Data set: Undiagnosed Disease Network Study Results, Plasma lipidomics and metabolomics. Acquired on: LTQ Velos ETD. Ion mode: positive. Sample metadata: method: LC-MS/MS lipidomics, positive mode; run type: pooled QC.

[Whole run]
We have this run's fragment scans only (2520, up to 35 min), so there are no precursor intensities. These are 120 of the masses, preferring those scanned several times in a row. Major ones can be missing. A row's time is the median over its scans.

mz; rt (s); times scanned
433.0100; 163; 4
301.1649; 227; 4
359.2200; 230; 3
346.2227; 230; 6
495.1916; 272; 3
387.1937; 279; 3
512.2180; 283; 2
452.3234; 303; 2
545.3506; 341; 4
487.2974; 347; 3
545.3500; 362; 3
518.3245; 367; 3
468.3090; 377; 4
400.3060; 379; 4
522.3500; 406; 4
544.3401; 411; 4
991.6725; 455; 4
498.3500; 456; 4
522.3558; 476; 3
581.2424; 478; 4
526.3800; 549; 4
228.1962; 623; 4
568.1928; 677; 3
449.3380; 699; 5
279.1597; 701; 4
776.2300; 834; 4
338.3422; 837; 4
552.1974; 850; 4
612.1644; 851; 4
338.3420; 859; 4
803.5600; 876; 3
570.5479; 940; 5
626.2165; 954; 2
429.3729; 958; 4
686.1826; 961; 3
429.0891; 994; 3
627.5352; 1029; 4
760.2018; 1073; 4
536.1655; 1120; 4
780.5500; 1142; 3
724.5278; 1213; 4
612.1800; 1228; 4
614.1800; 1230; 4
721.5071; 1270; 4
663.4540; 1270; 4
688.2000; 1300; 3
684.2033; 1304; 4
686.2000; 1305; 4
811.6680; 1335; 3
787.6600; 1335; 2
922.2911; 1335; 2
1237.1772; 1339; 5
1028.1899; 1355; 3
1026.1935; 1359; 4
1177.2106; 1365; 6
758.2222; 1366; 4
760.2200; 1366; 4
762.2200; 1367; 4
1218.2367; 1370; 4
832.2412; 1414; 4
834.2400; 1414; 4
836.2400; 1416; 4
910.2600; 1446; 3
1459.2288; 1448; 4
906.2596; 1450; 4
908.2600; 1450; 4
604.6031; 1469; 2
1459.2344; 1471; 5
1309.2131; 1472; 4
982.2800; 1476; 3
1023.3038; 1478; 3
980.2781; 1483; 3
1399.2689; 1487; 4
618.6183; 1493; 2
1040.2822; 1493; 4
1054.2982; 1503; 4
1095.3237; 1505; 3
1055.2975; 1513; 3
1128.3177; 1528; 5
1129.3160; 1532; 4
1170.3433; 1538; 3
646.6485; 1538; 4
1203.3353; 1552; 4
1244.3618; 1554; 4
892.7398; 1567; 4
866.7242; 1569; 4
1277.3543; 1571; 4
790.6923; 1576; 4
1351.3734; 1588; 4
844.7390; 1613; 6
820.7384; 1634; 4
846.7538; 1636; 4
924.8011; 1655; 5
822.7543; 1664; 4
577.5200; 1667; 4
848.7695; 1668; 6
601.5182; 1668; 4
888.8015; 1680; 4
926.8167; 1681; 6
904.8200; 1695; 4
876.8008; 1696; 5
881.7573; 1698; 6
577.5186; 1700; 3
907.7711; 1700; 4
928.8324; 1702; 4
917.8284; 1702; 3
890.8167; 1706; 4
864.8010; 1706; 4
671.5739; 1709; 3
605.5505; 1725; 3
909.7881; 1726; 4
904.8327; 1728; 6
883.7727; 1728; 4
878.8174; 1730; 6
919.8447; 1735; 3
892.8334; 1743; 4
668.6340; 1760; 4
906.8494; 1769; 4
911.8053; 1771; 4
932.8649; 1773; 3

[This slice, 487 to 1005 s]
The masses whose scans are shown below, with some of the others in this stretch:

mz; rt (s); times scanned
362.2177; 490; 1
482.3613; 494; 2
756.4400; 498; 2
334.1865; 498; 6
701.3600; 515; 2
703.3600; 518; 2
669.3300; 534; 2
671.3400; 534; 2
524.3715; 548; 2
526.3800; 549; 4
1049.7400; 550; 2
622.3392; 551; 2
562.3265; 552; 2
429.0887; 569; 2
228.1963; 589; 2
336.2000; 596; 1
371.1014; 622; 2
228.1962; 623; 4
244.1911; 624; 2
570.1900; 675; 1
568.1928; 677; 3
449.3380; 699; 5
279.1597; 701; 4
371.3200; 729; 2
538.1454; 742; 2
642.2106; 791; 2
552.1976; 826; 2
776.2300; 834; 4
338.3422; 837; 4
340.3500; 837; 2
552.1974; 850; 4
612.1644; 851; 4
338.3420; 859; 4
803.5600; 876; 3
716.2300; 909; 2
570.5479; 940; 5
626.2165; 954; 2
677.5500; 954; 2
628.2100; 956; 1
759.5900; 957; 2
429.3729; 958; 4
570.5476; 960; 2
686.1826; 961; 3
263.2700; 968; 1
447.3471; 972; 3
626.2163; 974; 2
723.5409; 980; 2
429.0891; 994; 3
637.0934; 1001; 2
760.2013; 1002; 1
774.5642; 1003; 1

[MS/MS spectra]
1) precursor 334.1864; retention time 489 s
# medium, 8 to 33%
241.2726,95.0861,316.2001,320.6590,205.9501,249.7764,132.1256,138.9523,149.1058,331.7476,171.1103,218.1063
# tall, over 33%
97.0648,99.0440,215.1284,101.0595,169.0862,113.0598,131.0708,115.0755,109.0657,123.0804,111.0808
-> Tentative composition C15H28NO7+. The call may need more than this one scan. Confidence 0.82.

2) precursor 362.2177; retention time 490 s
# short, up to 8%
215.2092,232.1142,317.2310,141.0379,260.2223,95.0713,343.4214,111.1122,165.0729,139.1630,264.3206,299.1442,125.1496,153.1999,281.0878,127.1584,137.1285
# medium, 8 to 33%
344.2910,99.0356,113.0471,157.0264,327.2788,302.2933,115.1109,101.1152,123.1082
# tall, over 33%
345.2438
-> Ion formula C17H32NO7+; adduct and structure open. This scan alone may not settle the call.

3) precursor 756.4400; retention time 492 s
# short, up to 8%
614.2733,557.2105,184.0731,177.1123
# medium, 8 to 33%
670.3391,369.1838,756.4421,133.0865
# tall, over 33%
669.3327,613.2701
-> Small ions: 133.0865 C6H13O3+. Tentative formulas, best first: C35H66NO16+ 0.20.

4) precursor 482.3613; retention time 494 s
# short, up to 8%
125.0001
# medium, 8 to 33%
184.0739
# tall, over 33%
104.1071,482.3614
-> Probably LPC O-16:0, C24H52NO6P, as [M+H]+. Confidence 0.84.

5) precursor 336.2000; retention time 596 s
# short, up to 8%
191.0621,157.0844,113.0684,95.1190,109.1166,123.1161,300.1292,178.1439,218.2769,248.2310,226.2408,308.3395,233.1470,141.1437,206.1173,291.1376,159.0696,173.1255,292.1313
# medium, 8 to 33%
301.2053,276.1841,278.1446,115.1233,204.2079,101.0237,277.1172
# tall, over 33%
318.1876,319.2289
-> Small ions: 115.1233 C6H15N2+, 101.0237 C4H5O3+.

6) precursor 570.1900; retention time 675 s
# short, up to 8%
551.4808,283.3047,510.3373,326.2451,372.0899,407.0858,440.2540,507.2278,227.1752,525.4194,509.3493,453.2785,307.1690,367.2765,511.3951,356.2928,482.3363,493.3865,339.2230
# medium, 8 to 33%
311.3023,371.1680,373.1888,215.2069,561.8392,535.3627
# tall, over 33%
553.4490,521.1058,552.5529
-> Tentative composition C28H32N3O8S+. Much of the strong signal is not assigned to this ion.

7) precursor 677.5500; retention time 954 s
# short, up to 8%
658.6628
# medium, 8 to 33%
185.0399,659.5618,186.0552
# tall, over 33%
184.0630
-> Reads as inorganic or metal-containing ion. This scan alone may not settle the call. Confidence 0.78.

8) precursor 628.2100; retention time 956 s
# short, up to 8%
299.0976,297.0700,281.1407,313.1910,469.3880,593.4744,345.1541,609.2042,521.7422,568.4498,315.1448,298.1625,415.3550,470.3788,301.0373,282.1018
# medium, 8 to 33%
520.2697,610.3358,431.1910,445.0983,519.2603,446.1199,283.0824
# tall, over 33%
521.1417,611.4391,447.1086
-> Reads as siloxane background ion. This scan alone may not settle the call. Confidence 0.91.

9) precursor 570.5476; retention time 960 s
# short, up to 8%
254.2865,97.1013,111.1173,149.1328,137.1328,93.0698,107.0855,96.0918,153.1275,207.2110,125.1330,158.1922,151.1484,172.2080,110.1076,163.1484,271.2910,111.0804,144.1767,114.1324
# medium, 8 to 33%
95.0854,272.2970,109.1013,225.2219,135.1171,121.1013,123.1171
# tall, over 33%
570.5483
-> Small ions: 135.1171 C10H15+, 123.1171 C9H15+, 121.1013 C9H13+, 109.1013 C8H13+, 95.0854 C7H11+.

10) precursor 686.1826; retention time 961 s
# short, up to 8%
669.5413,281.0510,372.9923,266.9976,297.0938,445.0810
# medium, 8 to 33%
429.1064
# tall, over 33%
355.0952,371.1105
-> Reads as siloxane background ion. This scan alone may not settle the call. Confidence 0.93.

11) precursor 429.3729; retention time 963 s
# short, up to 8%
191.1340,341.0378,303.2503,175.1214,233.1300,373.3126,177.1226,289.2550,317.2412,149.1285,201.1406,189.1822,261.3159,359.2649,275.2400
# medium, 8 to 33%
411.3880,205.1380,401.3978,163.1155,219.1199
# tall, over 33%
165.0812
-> Ion formula C29H49O2+; adduct and structure open. This scan alone may not settle the call. Much of the strong signal is not assigned to this ion.

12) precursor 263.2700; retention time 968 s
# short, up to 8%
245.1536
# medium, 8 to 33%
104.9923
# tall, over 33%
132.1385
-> Tentative composition C14H35N2O2+. Confidence 0.74.

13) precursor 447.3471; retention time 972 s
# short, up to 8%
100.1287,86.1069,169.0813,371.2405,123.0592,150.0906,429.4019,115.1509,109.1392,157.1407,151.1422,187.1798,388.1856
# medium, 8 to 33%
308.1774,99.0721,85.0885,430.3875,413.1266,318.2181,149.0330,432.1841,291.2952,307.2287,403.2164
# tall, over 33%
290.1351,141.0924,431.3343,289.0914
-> Tentative composition C28H47O4+. Much of the strong signal is not assigned to this ion.

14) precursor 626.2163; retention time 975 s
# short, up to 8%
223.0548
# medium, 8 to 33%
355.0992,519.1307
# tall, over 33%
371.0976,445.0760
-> Reads as siloxane background ion. This scan alone may not settle the call. Confidence 0.93.

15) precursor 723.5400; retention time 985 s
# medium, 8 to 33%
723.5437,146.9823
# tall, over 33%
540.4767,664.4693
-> Mass differences fit C3H9N to 664.4693. Assigned product ions: 664.4693 C36H68NNaO6P+, 146.9823 C2H5NaO4P+. A weak lead: SM 34:2;O2, C39H77N2O6P, [M+Na]+. Confidence 0.55.

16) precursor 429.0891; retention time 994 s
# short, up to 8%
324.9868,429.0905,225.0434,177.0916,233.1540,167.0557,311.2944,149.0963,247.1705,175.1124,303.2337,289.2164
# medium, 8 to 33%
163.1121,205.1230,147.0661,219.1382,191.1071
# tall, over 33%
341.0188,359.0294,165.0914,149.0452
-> Reads as siloxane background ion. Confidence 0.95.

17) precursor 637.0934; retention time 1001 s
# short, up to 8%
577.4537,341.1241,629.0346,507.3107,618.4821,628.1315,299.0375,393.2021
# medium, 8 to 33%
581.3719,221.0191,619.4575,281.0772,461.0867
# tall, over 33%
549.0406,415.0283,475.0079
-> Reads as siloxane background ion. This scan alone may not settle the call. Confidence 0.93.

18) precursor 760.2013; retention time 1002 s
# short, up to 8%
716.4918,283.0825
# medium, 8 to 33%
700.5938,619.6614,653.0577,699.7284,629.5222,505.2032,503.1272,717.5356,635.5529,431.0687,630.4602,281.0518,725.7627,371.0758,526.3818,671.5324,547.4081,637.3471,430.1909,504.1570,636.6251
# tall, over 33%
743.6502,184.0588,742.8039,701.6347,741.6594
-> Reads as siloxane background ion. This scan alone may not settle the call. Confidence 0.93.

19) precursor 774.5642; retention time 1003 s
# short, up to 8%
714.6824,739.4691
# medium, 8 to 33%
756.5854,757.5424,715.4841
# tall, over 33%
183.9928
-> A weak lead: PS 36:0, C42H82NO10P, [M+H-H2O]+. This scan alone may not settle the call. Confidence 0.67.

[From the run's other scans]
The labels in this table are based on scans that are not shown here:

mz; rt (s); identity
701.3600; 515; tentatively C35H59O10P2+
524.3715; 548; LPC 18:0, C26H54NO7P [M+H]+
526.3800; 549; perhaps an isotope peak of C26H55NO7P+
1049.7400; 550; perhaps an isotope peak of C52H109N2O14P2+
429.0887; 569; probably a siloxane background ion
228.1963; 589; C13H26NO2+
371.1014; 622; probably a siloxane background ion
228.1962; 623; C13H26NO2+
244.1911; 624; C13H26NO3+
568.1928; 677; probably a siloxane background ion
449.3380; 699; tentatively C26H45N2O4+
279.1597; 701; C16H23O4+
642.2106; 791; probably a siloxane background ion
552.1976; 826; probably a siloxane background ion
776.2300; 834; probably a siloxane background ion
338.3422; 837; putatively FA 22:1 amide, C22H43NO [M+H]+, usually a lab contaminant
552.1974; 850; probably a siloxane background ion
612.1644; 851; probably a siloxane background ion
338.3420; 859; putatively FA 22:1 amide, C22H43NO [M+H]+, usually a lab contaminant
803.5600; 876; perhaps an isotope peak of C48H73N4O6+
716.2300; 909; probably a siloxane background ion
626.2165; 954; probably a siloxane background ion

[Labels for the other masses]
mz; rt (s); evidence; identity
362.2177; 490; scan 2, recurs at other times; probably C17H32NO7+ (perhaps background, or a peak's tail)
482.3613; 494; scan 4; likely LPC O-16:0, C24H52NO6P [M+H]+
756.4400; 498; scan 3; unknown
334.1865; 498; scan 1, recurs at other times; tentatively C15H28NO7+ (perhaps background, or a peak's tail)
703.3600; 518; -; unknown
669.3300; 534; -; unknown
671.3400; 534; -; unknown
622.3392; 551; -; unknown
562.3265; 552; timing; probably [M+K]+ of the molecule that gives 524.3715 (LPC 18:0)
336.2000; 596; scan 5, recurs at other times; unknown (perhaps background, or a peak's tail)
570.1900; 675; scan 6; tentatively C28H32N3O8S+ (the spectrum may be mixed)
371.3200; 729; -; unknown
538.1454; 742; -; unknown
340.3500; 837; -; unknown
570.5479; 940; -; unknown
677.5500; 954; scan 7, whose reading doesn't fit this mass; unknown
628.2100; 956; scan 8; probably a siloxane background ion
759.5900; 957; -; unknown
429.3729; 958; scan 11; probably C29H49O2+ (the spectrum may be mixed)
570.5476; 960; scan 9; unknown
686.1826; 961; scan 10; probably a siloxane background ion
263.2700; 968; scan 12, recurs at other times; tentatively C14H35N2O2+ (perhaps background, or a peak's tail)
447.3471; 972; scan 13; tentatively C28H47O4+ (the spectrum may be mixed)
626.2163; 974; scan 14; probably a siloxane background ion
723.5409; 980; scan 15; tentatively SM 34:2;O2, C39H77N2O6P [M+Na]+
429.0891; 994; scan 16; probably a siloxane background ion
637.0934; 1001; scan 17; probably a siloxane background ion
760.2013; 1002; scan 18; probably a siloxane background ion
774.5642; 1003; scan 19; tentatively PS 36:0, C42H82NO10P [M+H-H2O]+

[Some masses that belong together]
- At 548 s, 2 masses probably come from one molecule, LPC 18:0 (C26H54NO7P): 524.3715 [M+H]+ and 562.3265 [M+K]+.